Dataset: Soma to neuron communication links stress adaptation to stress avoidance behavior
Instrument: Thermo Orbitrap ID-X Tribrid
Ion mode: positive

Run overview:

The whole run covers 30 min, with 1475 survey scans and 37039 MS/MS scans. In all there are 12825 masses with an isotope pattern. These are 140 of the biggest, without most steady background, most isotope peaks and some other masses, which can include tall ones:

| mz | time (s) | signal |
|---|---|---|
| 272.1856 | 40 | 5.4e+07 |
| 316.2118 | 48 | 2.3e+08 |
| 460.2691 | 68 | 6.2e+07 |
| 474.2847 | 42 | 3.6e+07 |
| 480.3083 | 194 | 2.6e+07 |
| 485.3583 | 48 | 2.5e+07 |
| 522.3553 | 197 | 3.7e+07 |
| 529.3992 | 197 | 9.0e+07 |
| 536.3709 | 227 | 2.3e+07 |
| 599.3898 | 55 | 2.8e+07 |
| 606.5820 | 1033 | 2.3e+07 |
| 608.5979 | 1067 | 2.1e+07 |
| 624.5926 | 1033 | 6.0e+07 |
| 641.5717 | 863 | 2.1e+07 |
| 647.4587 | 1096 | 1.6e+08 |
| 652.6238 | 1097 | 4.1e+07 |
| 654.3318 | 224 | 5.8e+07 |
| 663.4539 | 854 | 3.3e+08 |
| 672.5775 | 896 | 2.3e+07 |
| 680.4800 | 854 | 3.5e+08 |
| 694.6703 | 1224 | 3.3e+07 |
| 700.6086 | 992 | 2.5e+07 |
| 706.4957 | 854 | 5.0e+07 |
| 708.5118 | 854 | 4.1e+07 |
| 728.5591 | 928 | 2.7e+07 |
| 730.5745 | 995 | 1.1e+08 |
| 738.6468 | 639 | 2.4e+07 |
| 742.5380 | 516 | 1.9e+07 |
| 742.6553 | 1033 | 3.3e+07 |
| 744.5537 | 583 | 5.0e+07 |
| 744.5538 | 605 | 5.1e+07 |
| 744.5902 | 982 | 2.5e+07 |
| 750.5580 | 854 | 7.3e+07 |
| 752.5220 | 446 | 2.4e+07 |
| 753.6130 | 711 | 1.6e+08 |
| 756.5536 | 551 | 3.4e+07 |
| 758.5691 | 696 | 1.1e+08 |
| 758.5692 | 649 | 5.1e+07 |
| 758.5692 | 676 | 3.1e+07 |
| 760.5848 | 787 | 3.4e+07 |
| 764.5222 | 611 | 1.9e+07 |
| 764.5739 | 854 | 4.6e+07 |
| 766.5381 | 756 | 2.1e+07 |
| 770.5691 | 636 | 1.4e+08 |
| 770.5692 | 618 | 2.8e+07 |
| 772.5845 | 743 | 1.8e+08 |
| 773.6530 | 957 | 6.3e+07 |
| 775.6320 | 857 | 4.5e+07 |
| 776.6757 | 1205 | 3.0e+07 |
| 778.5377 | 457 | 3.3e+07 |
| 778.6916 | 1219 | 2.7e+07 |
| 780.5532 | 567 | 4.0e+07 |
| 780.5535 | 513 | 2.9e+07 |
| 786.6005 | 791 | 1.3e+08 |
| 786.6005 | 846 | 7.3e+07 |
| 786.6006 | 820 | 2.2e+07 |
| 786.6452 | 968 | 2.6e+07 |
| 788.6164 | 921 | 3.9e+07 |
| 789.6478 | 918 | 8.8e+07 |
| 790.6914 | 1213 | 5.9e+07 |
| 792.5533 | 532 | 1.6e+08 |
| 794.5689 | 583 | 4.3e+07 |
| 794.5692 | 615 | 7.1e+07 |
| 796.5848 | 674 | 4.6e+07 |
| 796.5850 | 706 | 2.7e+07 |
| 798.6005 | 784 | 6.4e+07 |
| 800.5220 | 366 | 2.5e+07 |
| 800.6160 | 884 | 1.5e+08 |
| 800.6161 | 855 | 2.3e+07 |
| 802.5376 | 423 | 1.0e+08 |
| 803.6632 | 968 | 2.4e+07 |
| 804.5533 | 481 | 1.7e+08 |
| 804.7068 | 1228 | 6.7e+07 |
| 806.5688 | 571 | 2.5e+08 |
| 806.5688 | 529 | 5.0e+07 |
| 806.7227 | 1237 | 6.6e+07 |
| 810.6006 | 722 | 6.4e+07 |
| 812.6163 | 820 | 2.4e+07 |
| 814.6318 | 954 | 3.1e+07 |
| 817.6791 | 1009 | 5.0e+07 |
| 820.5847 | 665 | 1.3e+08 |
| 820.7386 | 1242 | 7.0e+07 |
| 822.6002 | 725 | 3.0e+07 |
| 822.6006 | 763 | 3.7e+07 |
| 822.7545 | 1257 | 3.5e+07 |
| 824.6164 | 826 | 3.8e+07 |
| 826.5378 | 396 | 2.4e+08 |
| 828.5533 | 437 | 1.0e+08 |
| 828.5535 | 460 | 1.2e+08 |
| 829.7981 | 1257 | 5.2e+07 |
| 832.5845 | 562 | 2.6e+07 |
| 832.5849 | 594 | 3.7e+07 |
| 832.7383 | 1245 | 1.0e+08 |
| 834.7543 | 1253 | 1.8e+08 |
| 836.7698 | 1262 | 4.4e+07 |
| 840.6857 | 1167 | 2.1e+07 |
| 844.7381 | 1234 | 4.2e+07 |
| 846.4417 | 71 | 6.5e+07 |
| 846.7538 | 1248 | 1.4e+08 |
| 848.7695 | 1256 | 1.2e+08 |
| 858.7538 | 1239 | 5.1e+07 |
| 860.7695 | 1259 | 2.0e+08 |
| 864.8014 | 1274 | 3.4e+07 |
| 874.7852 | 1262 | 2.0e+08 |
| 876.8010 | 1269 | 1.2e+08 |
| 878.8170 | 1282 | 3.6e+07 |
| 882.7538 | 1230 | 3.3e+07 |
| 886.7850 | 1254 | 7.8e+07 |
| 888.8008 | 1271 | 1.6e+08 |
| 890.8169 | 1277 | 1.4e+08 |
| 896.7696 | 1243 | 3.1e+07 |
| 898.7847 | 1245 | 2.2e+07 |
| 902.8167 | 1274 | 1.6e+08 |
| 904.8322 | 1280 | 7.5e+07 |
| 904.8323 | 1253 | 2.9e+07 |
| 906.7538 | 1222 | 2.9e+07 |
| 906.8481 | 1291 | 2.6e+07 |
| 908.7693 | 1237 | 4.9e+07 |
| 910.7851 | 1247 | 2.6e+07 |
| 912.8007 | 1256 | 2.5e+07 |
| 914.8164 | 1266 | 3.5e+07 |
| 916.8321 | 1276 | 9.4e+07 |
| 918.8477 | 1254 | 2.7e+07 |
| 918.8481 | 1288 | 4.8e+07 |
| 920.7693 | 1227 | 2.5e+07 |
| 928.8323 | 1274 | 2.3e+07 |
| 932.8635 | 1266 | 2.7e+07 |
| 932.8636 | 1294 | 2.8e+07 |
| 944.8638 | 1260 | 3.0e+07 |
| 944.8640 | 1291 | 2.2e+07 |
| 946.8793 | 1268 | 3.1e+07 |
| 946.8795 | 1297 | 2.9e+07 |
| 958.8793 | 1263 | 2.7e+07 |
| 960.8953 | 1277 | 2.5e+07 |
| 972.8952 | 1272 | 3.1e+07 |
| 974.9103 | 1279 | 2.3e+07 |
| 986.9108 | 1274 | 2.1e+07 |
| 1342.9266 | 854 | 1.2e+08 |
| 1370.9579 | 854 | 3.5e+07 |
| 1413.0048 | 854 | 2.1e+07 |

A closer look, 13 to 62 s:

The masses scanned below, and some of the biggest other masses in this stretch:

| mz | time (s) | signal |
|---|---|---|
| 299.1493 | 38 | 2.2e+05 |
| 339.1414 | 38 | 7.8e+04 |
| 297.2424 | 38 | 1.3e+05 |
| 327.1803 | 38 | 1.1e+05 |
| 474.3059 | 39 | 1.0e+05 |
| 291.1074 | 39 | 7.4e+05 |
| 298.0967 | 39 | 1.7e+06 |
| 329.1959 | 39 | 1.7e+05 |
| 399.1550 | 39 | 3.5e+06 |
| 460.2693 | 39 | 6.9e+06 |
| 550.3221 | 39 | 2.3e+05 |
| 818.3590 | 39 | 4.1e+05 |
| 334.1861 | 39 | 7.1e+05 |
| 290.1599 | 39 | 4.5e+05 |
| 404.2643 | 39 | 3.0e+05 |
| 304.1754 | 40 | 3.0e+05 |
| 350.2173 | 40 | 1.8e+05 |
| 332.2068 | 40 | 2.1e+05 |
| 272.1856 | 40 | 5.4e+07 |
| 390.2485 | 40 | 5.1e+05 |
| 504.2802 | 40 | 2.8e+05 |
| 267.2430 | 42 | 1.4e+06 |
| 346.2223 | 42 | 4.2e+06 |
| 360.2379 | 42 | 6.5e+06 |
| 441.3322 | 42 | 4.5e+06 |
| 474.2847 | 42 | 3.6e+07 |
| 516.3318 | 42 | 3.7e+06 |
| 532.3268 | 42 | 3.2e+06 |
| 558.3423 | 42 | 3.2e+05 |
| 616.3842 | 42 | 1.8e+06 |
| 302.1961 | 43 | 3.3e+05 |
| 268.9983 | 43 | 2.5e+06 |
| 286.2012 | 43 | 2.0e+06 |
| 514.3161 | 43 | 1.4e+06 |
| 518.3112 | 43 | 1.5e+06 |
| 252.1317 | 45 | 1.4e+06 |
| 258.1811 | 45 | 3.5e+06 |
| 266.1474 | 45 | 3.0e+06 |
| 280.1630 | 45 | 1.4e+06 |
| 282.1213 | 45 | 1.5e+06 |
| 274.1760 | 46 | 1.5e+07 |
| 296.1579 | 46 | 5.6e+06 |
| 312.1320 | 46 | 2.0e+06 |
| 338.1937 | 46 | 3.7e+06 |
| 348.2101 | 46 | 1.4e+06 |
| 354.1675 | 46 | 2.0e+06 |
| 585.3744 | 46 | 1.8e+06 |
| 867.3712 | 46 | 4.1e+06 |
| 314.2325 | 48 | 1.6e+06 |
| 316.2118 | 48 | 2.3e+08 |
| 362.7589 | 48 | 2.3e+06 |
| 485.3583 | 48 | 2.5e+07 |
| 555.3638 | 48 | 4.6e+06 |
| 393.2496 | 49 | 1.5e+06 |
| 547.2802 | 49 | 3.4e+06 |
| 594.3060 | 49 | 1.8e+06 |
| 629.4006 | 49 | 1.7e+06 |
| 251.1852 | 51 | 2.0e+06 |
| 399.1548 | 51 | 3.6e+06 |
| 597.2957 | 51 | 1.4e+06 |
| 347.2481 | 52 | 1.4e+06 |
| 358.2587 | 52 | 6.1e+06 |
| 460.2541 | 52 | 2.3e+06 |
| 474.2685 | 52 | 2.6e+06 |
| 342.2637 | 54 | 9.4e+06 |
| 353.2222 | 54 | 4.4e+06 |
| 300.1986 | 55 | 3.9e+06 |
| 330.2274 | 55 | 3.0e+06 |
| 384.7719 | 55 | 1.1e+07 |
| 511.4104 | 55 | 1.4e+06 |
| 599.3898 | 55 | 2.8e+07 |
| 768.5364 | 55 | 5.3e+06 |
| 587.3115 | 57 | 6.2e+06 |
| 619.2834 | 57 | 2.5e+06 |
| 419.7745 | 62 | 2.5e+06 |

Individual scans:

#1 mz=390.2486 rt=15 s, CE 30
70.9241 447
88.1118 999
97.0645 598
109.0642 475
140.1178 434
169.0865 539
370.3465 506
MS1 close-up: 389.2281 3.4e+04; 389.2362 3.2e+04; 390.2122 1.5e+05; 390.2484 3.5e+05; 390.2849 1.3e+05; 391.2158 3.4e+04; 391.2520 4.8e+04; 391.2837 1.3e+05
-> Ion formula probably C19H36NO7+. A better scan would help confirm this.
Peak assignments: 88.1118 C5H14N+; 97.0645 C6H9O+; 109.0642 C7H9O+; 169.0865 C9H13O3+

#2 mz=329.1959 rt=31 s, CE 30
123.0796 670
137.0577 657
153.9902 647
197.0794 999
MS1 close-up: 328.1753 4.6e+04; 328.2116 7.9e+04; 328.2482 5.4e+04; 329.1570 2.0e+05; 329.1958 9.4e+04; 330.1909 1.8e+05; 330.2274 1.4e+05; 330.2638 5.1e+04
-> Ion formula probably C17H29O6+. This ion alone may not settle the call. The spectrum may be mixed.

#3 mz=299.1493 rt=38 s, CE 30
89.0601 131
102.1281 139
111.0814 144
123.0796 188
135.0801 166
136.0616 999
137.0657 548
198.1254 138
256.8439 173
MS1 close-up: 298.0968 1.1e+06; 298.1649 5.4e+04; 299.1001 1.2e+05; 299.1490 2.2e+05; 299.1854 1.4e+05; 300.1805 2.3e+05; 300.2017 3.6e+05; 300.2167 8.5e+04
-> Ion formula probably C15H23O6+. This ion alone may not settle the call. Much of the strong signal is not assigned to this ion. The spectrum may be mixed.

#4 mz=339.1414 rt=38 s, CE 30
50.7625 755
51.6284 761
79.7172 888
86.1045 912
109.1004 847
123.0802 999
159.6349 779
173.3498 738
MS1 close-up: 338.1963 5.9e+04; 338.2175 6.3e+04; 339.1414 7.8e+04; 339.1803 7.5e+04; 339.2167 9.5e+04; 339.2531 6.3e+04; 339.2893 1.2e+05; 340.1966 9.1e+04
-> The ion is C15H24NaO7+. This ion alone may not settle the call. Much of the strong signal is not assigned to this ion. The spectrum may be mixed.

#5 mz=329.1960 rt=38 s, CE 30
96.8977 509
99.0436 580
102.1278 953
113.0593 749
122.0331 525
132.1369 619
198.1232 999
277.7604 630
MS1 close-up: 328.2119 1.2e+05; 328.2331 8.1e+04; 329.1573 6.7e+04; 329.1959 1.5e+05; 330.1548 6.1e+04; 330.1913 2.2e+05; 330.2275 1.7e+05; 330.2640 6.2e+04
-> Ion formula probably C17H29O6+. This ion alone may not settle the call. Much of the strong signal is not assigned to this ion.

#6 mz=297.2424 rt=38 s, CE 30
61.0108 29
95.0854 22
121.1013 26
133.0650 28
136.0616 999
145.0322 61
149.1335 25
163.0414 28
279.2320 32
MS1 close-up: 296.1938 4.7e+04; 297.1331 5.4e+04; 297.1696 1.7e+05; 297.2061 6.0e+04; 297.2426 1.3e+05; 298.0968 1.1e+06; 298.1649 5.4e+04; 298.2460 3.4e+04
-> Ion formula probably C18H33O3+. A better scan would help confirm this. Much of the strong signal is not assigned to this ion. The spectrum may be mixed.

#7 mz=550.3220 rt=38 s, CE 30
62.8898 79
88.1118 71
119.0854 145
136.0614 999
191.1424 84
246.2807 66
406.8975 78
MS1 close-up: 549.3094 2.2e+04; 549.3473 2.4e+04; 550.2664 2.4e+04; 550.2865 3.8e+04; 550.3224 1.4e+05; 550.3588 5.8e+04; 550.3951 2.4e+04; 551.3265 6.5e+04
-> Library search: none. No formula scored well. Fragments with one fitting formula: 136.0614 C5H6N5+, 119.0854 C9H11+, 88.1118 C5H14N+. Possible markers: 136.0614 (protonated adenine). The spectrum may be mixed.

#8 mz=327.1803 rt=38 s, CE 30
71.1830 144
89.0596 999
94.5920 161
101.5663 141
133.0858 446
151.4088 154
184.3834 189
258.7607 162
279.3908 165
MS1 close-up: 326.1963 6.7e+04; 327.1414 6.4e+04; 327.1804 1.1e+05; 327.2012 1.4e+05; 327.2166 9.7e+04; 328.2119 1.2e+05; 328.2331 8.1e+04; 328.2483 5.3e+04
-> Ion formula probably C17H27O6+. The spectrum may be mixed.
Peak assignments: 89.0596 C4H9O2+; 133.0858 C6H13O3+
Structure candidates for C17H26O6 [M+H]+, most likely first: CC1COCCOCCOCCOCCOc2ccccc2O1 9%; methyl 4-[1-[2-(2-propoxyethoxy)ethoxy]ethoxy]benzoate, CCCOCCOCCOC(C)Oc1ccc(C(=O)OC)cc1 4%; none of these 87%

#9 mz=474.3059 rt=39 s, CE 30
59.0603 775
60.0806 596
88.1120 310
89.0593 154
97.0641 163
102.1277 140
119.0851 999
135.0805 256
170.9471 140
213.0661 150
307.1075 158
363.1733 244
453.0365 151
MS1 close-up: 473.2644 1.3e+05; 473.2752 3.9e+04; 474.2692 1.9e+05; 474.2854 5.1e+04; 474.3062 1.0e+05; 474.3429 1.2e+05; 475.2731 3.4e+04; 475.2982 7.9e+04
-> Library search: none. No formula scored well. Fragments with one fitting formula: 135.0805 C9H11O+, 119.0851 C9H11+, 102.1277 C6H16N+, 89.0593 C4H9O2+, 88.1120 C5H14N+, 60.0806 C3H10N+, 59.0603 C2H7N2+. Possible markers: 89.0593 (polyethylene glycol unit). The spectrum may be mixed.

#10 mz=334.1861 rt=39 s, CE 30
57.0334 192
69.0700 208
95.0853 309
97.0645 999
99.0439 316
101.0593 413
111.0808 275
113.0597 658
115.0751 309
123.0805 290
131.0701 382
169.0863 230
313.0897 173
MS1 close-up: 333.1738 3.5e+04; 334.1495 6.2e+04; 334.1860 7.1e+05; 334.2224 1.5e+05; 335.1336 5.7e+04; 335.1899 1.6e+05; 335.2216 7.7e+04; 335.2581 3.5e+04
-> C15H28NO7+; most likely C15H24O7 as [M+NH4]+. No structure assigned.
Peak assignments: 57.0334 C3H5O+; 69.0700 C5H9+; 95.0853 C7H11+; 97.0645 C6H9O+; 99.0439 C5H7O2+; 101.0593 C5H9O2+; 111.0808 C7H11O+; 113.0597 C6H9O2+; 115.0751 C6H11O2+; 123.0805 C8H11O+; 131.0701 C6H11O3+; 169.0863 C9H13O3+

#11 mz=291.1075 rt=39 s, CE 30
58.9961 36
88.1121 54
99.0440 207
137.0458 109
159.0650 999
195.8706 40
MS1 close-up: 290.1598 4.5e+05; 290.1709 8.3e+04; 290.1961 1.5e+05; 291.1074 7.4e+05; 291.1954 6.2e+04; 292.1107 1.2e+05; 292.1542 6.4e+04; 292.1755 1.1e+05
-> The ion is C12H19O8+. A better scan would help confirm this.
Peak assignments: 99.0440 C5H7O2+; 159.0650 C7H11O4+

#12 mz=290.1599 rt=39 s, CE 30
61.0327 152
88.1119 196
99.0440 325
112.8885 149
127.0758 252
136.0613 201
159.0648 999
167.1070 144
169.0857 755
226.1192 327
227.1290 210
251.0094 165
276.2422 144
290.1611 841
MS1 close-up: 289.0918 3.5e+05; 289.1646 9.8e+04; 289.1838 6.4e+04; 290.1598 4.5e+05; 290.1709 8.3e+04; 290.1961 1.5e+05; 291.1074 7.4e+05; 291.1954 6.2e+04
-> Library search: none. Candidate ion formulas, none certain: C13H24NO6+ 0.53. The first would be C13H23NO6 as [M+H]+. Assuming C13H24NO6+: fragments: 169.0857 C9H13O3+, 167.1070 C10H15O2+, 159.0648 C7H11O4+, 127.0758 C7H11O2+, 99.0440 C5H7O2+, 88.1119 C5H14N+.

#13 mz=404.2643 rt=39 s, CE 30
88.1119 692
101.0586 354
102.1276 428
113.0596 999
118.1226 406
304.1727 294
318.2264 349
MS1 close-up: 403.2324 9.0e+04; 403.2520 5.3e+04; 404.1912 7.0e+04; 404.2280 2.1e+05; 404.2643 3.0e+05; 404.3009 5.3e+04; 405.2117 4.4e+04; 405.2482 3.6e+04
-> Ion formula probably C20H38NO7+. A better scan would help confirm this. The spectrum may be mixed.
Peak assignments: 88.1119 C5H14N+; 101.0586 C5H9O2+; 102.1276 C6H16N+; 113.0596 C6H9O2+; 118.1226 C6H16NO+; 318.2264 C16H32NO5+ (C4H6O2 lost)

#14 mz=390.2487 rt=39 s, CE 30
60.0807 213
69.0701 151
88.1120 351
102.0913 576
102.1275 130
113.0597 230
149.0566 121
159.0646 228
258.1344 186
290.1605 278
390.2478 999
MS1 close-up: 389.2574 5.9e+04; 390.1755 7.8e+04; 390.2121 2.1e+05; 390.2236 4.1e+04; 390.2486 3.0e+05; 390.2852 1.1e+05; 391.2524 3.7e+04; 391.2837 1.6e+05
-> Ion formula probably C19H36NO7+. A better scan would help confirm this. The spectrum may be mixed.
Peak assignments: 60.0807 C3H10N+; 69.0701 C5H9+; 88.1120 C5H14N+; 102.0913 C5H12NO+; 102.1275 C6H16N+; 113.0597 C6H9O2+; 159.0646 C7H11O4+; 390.2478 precursor

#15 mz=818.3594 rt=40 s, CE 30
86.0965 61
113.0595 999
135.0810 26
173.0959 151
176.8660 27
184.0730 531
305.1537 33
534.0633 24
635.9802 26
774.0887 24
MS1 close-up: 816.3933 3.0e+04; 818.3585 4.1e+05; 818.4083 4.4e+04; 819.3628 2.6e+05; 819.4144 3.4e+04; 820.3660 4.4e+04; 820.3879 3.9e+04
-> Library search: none. No formula scored well. Fragments with one fitting formula: 113.0595 C6H9O2+, 86.0965 C5H12N+.

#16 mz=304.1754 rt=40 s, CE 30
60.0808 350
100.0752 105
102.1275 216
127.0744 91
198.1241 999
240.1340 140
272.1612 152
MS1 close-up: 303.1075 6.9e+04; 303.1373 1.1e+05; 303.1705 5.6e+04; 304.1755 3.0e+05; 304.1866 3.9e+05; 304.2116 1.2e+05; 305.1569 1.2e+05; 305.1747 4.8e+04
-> Ion formula probably C14H26NO6+. The spectrum may be mixed.
Peak assignments: 60.0808 C3H10N+; 100.0752 C5H10NO+; 102.1275 C6H16N+; 127.0744 C7H11O2+

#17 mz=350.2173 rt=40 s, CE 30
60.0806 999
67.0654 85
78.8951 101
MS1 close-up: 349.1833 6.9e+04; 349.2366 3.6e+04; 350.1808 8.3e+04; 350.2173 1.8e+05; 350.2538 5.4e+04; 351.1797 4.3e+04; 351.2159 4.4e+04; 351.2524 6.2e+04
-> Ion formula probably C16H32NO7+. A better scan would help confirm this.
Peak assignments: 60.0806 C3H10N+

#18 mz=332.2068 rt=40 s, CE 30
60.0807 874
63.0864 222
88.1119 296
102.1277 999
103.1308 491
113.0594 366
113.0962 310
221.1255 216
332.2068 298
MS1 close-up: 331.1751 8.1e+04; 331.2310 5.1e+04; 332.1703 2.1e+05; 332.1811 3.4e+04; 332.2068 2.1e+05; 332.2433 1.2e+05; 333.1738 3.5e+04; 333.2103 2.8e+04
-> Ion formula probably C16H30NO6+. A better scan would help confirm this. The spectrum may be mixed.
Peak assignments: 60.0807 C3H10N+; 88.1119 C5H14N+; 102.1277 C6H16N+; 113.0594 C6H9O2+; 113.0962 C7H13O+; 332.2068 precursor

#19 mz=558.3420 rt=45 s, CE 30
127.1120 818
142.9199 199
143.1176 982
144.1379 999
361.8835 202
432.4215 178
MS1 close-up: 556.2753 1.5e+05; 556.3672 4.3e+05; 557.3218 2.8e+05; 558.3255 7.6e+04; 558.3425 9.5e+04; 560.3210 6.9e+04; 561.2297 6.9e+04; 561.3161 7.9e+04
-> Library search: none. No formula scored well. Fragments with one fitting formula: 144.1379 C8H18NO+, 143.1176 C7H15N2O+, 127.1120 C8H15O+.

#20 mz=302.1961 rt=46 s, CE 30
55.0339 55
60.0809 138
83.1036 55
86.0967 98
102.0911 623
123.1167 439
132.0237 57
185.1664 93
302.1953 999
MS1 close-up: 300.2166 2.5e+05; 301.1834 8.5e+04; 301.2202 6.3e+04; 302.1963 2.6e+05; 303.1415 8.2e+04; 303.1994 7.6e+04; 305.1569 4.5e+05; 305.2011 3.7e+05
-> The ion is C15H28NO5+.
Peak assignments: 60.0809 C3H10N+; 86.0967 C5H12N+; 102.0911 C5H12NO+; 123.1167 C9H15+; 302.1953 precursor

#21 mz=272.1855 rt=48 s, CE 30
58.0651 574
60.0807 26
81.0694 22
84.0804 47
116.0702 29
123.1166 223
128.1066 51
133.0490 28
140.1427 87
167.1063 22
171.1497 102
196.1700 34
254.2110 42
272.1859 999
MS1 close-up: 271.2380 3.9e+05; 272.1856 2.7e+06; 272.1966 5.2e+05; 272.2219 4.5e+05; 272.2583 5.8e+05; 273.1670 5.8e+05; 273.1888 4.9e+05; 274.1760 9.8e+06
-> C14H26NO4+; most likely C14H25NO4 as [M+H]+. No structure assigned. Class: Fatty Acyls.
Peak assignments: 58.0651 C3H8N+; 60.0807 C3H10N+; 84.0804 C5H10N+; 116.0702 C5H10NO2+; 123.1166 C9H15+; 128.1066 C7H14NO+; 133.0490 C5H9O4+; 140.1427 C9H18N+; 196.1700 C12H22NO+ (C2H4O3 lost); 272.1859 precursor
Structure candidates for C14H25NO4 [M+H]+, most likely first: COC(=O)CCC(=O)OC1CC(C)(C)NC(C)(C)C1 25%; CC1(C)CC(OC(=O)CCCC(=O)O)CC(C)(C)N1 23%; CC(CC(=O)OC1CC(C)(C)NC(C)(C)C1)C(=O)O 4%; none of these 48%

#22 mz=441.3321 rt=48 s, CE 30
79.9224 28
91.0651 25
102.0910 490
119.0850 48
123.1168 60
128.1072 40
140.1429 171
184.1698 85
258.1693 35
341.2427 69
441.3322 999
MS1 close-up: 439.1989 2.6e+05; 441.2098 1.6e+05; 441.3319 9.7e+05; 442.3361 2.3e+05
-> C24H45N2O5+; most likely C24H44N2O5 as [M+H]+. No structure assigned. Class: Piperidines.
Peak assignments: 102.0910 C5H12NO+; 119.0850 C9H11+; 123.1168 C9H15+; 128.1072 C7H14NO+; 140.1429 C9H18N+; 184.1698 C11H22NO+; 258.1693 C13H24NO4+; 341.2427 C18H33N2O4+; 441.3322 precursor
Structure candidates for C24H44N2O5 [M+H]+, most likely first: CC1(C)CC(OC(=O)CCC(=O)OC2CC(C)(C)N(CCO)C(C)(C)C2)CC(C)(C)N1 (in silico) 12%; none of these 88%

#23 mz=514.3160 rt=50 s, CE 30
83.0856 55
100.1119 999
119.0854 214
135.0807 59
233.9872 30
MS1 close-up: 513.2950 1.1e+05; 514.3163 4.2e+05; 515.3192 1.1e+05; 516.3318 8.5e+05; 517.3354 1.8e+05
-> Ion formula probably C30H44NO6+.
Peak assignments: 83.0856 C6H11+; 100.1119 C6H14N+; 119.0854 C9H11+; 135.0807 C9H11O+

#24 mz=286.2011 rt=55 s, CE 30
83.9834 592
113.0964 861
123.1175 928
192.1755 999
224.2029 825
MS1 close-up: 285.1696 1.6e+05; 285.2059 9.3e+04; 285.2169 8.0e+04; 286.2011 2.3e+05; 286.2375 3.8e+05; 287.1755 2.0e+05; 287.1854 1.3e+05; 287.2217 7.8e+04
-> Ion formula probably C15H28NO4+. This ion alone may not settle the call. The spectrum may be mixed.
Peak assignments: 83.9834 C3O3+•; 113.0964 C7H13O+; 123.1175 C9H15+

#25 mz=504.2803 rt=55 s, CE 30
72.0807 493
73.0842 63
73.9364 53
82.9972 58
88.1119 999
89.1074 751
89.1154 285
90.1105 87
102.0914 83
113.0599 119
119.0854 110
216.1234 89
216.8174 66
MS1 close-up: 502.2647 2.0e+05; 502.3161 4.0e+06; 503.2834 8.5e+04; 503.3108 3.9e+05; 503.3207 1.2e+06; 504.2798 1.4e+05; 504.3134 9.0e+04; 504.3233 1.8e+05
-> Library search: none. No formula scored well. Fragments with one fitting formula: 119.0854 C9H11+, 113.0599 C6H9O2+, 102.0914 C5H12NO+, 89.1074 C4H13N2+, 88.1119 C5H14N+, 72.0807 C4H10N+. The spectrum may be mixed.

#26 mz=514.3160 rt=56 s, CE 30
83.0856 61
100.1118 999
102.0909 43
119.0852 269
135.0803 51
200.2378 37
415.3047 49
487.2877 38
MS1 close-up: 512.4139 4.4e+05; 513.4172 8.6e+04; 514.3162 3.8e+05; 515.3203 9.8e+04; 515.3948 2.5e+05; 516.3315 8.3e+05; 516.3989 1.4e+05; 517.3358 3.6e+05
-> Ion formula probably C30H44NO6+.
Peak assignments: 83.0856 C6H11+; 100.1118 C6H14N+; 102.0909 C5H12NO+; 119.0852 C9H11+; 135.0803 C9H11O+

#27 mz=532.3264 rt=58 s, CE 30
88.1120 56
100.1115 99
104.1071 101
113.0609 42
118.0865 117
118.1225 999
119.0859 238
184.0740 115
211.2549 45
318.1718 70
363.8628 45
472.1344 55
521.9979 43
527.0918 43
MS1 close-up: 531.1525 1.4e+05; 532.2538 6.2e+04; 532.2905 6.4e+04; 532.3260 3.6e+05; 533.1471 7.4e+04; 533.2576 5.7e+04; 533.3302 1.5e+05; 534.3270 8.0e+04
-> Ion formula probably C30H46NO7+. This ion alone may not settle the call.
Peak assignments: 88.1120 C5H14N+; 100.1115 C6H14N+; 104.1071 C5H14NO+; 118.0865 C5H12NO2+; 118.1225 C6H16NO+; 119.0859 C9H11+

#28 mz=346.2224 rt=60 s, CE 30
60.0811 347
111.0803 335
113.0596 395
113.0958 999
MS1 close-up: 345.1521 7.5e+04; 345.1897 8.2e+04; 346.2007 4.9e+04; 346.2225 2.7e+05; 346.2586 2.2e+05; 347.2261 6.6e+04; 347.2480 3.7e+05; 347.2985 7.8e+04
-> The ion is C17H32NO6+.
Peak assignments: 60.0811 C3H10N+; 111.0803 C7H11O+; 113.0596 C6H9O2+; 113.0958 C7H13O+

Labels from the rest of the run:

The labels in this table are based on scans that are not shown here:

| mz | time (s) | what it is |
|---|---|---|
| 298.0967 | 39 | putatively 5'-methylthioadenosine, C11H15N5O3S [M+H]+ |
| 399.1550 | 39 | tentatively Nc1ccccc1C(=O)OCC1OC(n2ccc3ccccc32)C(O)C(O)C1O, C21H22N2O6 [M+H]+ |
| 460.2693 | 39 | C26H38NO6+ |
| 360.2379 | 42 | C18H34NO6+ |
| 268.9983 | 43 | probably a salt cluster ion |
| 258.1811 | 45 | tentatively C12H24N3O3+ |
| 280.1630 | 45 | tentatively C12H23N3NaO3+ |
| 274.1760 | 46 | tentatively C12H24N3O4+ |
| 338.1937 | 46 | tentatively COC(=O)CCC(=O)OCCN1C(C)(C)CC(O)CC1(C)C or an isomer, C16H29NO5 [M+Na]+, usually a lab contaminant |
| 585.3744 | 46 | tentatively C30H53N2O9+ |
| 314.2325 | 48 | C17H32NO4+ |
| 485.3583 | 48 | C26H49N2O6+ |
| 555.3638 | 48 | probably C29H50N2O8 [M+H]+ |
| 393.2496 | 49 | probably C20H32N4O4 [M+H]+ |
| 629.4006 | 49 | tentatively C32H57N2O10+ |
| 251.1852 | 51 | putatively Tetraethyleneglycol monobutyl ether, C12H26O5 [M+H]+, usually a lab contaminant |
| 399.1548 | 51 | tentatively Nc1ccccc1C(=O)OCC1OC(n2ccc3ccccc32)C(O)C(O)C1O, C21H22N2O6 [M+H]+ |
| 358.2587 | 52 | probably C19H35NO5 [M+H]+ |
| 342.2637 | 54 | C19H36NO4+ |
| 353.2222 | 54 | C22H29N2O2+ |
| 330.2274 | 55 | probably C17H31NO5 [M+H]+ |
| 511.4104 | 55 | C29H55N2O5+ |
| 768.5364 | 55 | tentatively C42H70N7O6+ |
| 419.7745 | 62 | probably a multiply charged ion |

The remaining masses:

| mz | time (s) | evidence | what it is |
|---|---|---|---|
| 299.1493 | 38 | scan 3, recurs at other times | tentatively C15H23O6+ (the spectrum may be mixed) (perhaps background, or a peak's tail) |
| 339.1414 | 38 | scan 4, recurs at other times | probably C15H24NaO7+ (the spectrum may be mixed) (perhaps background, or a peak's tail) |
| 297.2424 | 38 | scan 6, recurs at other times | tentatively C18H33O3+ (the spectrum may be mixed) (perhaps background, or a peak's tail) |
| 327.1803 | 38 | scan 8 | tentatively C17H27O6+ (the spectrum may be mixed) |
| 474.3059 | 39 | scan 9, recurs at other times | no label (perhaps background, or a peak's tail) |
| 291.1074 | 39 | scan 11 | probably C12H19O8+ |
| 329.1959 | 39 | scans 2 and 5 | tentatively C17H29O6+ (the spectrum may be mixed) |
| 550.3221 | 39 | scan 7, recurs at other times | no label (perhaps background, or a peak's tail) |
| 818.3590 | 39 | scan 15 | no label |
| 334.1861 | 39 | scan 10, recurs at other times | probably C15H24O7 [M+NH4]+ (perhaps background, or a peak's tail) |
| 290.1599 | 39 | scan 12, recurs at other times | no label (perhaps background, or a peak's tail) |
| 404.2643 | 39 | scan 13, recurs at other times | tentatively C20H38NO7+ (the spectrum may be mixed) (perhaps background, or a peak's tail) |
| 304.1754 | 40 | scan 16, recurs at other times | tentatively C14H26NO6+ (the spectrum may be mixed) (perhaps background, or a peak's tail) |
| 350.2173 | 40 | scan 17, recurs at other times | tentatively C16H32NO7+ (perhaps background, or a peak's tail) |
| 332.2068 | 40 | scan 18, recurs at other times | tentatively C16H30NO6+ (the spectrum may be mixed) (perhaps background, or a peak's tail) |
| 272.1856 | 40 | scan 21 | probably C14H25NO4 [M+H]+ |
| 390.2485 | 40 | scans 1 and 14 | tentatively C19H36NO7+ |
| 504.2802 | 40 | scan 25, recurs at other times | no label (perhaps background, or a peak's tail) |
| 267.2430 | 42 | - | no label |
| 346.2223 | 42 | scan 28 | C17H32NO6+ |
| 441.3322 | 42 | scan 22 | probably C24H44N2O5 [M+H]+ |
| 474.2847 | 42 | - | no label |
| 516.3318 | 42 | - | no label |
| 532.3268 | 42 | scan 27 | tentatively C30H46NO7+ |
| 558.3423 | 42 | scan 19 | no label |
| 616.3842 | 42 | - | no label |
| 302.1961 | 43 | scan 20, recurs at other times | C15H28NO5+ (perhaps background, or a peak's tail) |
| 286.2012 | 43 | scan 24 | tentatively C15H28NO4+ (the spectrum may be mixed) |
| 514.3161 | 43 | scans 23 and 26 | tentatively C30H44NO6+ |
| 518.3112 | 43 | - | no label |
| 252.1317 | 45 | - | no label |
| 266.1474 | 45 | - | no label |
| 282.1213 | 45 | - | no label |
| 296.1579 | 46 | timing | probably [M+Na]+ of the molecule that gives 274.1760 (tentatively C12H23N3O4) |
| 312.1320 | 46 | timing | probably [M+K]+ of the molecule that gives 274.1760 (tentatively C12H23N3O4) |
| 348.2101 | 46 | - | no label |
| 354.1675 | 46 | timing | probably [M+K]+ of the molecule that gives 338.1937 (tentatively COC(=O)CCC(=O)OCCN1C(C)(C)CC(O)CC1(C)C or an isomer), usually a lab contaminant |
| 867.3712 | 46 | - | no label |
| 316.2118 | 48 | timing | probably [M+H]+ of the molecule that gives 338.1937 (tentatively COC(=O)CCC(=O)OCCN1C(C)(C)CC(O)CC1(C)C or an isomer), usually a lab contaminant |
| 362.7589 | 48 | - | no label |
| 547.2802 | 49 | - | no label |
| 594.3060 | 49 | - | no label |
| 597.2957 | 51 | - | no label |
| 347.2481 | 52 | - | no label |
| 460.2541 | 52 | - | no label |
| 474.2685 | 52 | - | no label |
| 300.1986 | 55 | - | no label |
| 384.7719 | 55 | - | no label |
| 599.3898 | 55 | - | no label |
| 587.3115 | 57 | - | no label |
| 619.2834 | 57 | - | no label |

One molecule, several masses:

- At 46 s, 3 masses probably come from one molecule, tentatively COC(=O)CCC(=O)OCCN1C(C)(C)CC(O)CC1(C)C or an isomer (C16H29NO5), usually a lab contaminant: 338.1937 [M+Na]+, 316.2118 [M+H]+ and 354.1675 [M+K]+.
- At 46 s, 3 masses probably come from one molecule, C12H23N3O4: 274.1760 [M+H]+, 296.1579 [M+Na]+ and 312.1320 [M+K]+.